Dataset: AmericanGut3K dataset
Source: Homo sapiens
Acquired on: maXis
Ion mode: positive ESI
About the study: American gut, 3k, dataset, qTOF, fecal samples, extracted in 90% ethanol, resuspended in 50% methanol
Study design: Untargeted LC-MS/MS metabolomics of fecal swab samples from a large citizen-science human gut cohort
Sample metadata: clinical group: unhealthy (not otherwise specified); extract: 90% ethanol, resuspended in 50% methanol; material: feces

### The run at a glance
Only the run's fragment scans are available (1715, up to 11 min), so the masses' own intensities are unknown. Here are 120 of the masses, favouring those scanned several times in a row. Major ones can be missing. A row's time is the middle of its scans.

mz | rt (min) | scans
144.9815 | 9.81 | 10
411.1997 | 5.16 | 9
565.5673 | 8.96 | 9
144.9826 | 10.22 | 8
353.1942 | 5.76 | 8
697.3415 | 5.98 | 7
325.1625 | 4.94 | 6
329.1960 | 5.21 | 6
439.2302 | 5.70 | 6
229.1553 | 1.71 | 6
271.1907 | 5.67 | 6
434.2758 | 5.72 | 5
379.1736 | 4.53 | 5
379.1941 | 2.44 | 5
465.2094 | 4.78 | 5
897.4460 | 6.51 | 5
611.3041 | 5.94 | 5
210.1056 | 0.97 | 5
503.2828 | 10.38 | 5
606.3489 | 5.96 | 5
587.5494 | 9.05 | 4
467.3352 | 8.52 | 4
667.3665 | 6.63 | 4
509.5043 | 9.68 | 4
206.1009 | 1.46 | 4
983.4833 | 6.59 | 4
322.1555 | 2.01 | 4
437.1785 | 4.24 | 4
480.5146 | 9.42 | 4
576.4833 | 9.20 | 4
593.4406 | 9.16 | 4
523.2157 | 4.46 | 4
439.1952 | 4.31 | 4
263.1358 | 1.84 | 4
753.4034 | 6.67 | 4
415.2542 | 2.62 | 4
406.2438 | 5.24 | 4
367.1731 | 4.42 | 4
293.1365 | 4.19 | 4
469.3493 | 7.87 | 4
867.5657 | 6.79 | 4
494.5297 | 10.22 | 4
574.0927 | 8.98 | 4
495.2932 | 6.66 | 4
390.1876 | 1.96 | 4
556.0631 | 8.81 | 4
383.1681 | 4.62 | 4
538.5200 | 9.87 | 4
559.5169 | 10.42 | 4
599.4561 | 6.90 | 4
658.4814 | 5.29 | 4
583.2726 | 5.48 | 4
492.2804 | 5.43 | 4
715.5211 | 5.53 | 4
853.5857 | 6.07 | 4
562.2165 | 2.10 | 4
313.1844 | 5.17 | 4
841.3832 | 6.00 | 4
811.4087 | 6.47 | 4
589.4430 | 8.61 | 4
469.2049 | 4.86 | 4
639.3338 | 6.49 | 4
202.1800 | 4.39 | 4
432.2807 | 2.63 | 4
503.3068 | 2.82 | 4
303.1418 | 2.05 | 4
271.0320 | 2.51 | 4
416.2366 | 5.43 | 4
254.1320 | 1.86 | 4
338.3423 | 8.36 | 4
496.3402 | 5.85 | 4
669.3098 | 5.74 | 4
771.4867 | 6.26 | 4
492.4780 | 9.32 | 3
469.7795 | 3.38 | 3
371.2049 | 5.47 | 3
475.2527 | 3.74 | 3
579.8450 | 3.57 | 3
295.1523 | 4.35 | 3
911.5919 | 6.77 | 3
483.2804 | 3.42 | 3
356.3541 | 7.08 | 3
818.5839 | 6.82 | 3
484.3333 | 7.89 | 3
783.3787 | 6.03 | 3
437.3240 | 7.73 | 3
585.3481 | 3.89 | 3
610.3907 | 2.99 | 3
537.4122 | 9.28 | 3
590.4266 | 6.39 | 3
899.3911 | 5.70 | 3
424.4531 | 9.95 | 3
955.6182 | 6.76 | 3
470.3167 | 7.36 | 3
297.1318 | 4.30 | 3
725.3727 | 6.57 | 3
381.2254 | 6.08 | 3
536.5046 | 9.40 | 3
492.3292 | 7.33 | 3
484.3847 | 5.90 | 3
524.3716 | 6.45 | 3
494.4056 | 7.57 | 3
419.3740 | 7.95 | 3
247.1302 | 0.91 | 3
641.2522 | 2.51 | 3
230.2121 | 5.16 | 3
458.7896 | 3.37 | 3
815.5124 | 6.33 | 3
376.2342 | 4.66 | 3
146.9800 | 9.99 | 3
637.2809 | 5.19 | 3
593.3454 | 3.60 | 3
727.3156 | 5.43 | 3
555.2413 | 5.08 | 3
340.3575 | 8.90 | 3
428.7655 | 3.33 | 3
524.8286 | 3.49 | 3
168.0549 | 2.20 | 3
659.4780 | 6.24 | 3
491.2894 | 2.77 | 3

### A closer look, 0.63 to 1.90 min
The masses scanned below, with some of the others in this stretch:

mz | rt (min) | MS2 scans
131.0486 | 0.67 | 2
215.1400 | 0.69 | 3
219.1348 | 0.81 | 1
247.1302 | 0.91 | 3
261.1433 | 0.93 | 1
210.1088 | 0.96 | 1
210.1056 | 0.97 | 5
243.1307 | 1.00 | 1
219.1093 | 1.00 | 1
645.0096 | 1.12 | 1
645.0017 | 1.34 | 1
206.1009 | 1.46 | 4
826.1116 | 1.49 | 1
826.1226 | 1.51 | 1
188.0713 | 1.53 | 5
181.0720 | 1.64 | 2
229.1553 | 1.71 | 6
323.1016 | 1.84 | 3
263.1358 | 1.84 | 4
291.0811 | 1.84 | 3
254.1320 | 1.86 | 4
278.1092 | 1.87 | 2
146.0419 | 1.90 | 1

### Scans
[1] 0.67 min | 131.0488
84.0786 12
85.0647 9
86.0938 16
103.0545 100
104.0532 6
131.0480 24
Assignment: Composition C9H7O+; not identified further. (p = 1.00).
Peaks: 131.0480 C9H7O+ (precursor) | 103.0545 C8H7+ loss of CO

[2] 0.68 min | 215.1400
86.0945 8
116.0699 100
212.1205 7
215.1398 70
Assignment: C10H19N2O3+; most likely C10H18N2O3 as [M+H]+. No structure assigned. A better scan would help confirm this. (p = 0.73).
Peaks: 215.1398 C10H19N2O3+ (precursor) | 116.0699 C5H10NO2+ loss of C5H9NO

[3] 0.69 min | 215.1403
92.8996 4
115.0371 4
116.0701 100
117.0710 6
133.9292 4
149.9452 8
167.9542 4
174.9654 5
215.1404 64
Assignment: Fragments with one fitting formula: 116.0701 C5H10NO2+. Candidate ion formulas, none certain: C10H19N2O3+ 0.09.

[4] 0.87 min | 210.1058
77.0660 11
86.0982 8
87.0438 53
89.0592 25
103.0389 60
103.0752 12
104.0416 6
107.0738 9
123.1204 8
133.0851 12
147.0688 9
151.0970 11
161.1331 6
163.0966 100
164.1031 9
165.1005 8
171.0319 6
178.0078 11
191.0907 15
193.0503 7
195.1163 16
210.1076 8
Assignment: Fragments with one fitting formula: 161.1331 C12H17+.

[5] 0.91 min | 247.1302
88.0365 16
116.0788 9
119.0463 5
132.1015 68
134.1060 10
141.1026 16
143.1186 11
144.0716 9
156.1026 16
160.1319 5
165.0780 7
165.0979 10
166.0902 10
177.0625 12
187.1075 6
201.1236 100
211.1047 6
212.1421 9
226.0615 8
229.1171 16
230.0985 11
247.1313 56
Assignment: Neutral losses: CH2O2 to 201.1236. Candidate ion formulas, none certain: C10H19N2O5+ 0.68. If right, neutral C10H18N2O5, [M+H]+. Assuming C10H19N2O5+: fragment formulas: 229.1171 C10H17N2O4+, 201.1236 C9H17N2O3+, 187.1075 C8H15N2O3+, 160.1319 C8H18NO2+, 143.1186 C7H15N2O+, 141.1026 C7H13N2O+, 132.1015 C6H14NO2+.

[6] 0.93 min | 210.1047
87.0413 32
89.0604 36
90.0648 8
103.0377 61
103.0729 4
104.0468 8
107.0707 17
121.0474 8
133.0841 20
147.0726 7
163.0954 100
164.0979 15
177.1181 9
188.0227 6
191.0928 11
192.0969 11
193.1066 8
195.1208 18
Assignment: Unknown.

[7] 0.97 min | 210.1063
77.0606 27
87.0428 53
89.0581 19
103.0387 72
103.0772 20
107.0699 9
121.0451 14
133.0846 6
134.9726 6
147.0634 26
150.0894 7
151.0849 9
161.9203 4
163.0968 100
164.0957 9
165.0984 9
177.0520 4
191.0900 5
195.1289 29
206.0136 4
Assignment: Fragments with one fitting formula: 107.0699 C4H11O3+, 103.0387 C4H7O3+.

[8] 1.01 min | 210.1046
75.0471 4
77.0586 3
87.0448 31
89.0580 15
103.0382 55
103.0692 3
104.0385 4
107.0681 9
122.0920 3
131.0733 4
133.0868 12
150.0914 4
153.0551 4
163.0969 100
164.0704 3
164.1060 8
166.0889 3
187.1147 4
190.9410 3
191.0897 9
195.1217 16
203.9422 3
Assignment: Unassigned.

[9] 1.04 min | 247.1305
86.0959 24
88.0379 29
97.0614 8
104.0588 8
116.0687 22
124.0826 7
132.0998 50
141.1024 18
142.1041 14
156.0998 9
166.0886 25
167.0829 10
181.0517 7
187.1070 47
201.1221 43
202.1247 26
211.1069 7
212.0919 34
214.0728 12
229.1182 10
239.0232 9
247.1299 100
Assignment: Best ion formula, uncertain: C10H19N2O5+. A better scan would help confirm this.

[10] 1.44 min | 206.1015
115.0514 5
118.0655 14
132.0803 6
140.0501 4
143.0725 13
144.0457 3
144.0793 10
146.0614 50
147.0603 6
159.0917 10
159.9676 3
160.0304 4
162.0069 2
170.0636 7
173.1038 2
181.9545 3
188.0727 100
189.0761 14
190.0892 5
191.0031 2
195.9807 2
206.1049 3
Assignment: Fragments with one fitting formula: 118.0655 C8H8N+.

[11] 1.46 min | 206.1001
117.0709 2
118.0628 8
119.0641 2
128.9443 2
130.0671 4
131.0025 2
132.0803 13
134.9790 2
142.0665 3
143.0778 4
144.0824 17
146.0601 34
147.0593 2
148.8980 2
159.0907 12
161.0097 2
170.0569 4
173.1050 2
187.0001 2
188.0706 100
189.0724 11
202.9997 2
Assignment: Fragments with one fitting formula: 132.0803 C9H10N+.

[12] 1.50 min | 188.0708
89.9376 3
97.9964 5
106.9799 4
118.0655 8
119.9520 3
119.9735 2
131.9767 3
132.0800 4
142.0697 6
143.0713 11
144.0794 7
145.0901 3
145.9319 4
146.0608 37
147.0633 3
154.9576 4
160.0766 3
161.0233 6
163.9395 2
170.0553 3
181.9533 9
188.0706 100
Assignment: Composition C11H10NO2+; not identified further.

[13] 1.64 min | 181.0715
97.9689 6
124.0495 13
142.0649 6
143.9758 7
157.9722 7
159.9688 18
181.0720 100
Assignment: Composition C7H9N4O2+; not identified further.

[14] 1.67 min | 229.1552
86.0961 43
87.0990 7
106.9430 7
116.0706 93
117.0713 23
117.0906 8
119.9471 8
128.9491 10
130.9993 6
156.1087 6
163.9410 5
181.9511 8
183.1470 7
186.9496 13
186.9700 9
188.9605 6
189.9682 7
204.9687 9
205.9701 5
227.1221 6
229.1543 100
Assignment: C11H21N2O3+; most likely C11H20N2O3 as [M+H]+. No structure assigned. (p = 0.87). Class: Carboxylic acids and derivatives. A better scan would help confirm this.
Chance of each structure for C11H20N2O3 [M+H]+: 6% H-Ile-Pro-OH, CCC(C)C(N)C(=O)N1CCCC1C(=O)O | 5% Leucylproline, CC(C)CC(N)C(=O)N1CCCC1C(=O)O | 89% none of these
Peaks: 229.1543 C11H21N2O3+ (precursor) | 117.0906 C6H13O2+ loss of C5H8N2O | 116.0706 C5H10NO2+ loss of C6H11NO | 86.0961 C5H12N+ loss of C6H9NO3

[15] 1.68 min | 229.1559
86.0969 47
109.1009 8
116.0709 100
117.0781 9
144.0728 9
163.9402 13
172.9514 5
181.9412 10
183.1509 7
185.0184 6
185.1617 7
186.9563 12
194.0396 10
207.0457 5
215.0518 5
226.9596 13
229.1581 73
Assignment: Fragments with one fitting formula: 116.0709 C5H10NO2+, 109.1009 C8H13+, 86.0969 C5H12N+. Candidate ion formulas, none certain: C11H21N2O3+ 0.26.

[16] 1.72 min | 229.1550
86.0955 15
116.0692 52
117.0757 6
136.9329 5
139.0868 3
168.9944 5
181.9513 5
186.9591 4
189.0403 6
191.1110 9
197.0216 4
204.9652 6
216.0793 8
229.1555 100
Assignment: Composition C11H21N2O3+; not identified further. A better scan would help confirm this.

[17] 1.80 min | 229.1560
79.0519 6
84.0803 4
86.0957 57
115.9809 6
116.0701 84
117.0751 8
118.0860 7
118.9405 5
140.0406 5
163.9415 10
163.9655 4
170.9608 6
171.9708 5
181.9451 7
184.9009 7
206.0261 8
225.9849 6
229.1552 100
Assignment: C11H21N2O3+; most likely C11H20N2O3 as [M+H]+. No structure assigned. (p = 0.88). Class: Carboxylic acids and derivatives. A better scan would help confirm this.
Chance of each structure for C11H20N2O3 [M+H]+: 16% H-Ile-Pro-OH, CCC(C)C(N)C(=O)N1CCCC1C(=O)O | 11% Leucylproline, CC(C)CC(N)C(=O)N1CCCC1C(=O)O | 73% none of these
Peaks: 229.1552 C11H21N2O3+ (precursor) | 118.0860 C5H12NO2+ loss of C6H9NO | 116.0701 C5H10NO2+ loss of C6H11NO | 86.0957 C5H12N+ loss of C6H9NO3 | 84.0803 C5H10N+ loss of C6H11NO3

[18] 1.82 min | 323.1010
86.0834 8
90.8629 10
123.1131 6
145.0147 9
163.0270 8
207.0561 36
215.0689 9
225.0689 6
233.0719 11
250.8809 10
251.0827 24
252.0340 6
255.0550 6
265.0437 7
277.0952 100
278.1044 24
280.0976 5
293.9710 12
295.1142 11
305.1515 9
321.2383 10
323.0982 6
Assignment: Reads as metal adduct ion. (p = 0.51)

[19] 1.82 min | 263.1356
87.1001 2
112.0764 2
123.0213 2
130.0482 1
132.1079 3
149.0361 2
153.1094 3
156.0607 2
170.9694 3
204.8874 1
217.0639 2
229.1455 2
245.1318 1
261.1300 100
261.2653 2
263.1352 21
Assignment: Best ion formula, uncertain: C12H20N2NaO3+. Another ion of the same compound would help confirm this.

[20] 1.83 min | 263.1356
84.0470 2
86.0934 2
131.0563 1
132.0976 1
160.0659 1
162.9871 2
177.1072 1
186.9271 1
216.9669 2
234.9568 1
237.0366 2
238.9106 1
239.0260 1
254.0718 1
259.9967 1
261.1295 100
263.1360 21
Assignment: Best ion formula, uncertain: C12H20N2NaO3+. Another ion of the same compound would help confirm this.

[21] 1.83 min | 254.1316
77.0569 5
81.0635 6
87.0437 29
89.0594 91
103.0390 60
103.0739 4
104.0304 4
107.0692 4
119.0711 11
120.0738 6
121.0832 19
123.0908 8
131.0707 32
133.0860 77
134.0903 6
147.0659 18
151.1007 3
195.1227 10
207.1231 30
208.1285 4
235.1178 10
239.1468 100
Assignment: Reads as magnesium adduct ion (MgC8H21N3O3Na+). (p = 0.52)

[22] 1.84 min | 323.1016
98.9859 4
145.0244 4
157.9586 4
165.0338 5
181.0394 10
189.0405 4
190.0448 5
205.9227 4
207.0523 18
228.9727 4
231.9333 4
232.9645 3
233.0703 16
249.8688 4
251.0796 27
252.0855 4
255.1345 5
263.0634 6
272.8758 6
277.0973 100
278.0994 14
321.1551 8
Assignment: Reads as metal adduct ion. (p = 0.51)

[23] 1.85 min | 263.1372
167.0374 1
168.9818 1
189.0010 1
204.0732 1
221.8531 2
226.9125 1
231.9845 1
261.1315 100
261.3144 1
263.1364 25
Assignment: Best ion formula, uncertain: C12H20N2NaO3+. Another ion of the same compound would help confirm this.

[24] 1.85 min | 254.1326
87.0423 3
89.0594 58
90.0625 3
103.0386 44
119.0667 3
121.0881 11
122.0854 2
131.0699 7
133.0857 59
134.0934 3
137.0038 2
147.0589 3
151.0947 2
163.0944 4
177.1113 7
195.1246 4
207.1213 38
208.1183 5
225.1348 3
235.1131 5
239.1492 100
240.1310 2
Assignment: Fragments with one fitting formula: 103.0386 C4H7O3+, 89.0594 C4H9O2+.

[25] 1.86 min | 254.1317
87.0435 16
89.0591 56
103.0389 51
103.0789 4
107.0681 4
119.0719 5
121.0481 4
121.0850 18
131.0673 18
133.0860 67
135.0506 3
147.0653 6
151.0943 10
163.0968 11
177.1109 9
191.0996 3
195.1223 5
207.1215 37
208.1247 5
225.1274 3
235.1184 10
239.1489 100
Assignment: No confident match or formula.

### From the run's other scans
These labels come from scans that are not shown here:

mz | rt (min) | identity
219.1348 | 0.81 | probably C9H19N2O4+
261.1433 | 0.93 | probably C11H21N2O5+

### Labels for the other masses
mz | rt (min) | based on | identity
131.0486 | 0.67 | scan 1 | C9H7O+
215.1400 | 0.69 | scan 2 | probably C10H18N2O3 [M+H]+
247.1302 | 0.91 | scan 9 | tentatively C10H19N2O5+
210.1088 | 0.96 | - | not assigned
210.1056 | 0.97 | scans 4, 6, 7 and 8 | not assigned
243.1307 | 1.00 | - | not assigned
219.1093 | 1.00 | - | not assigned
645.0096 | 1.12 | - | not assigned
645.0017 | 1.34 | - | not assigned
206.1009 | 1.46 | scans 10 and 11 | not assigned
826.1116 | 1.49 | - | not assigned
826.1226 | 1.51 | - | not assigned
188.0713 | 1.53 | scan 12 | probably C11H10NO2+
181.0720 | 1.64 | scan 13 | probably C7H9N4O2+
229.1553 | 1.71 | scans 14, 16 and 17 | probably C11H20N2O3 [M+H]+
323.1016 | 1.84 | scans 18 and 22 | probably a metal adduct ion
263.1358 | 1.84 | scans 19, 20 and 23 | tentatively C12H20N2NaO3+
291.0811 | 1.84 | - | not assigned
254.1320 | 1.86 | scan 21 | probably a magnesium adduct ion
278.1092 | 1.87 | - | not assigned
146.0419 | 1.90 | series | probably an ethoxylated polymer, one of a series with steps of C2H4O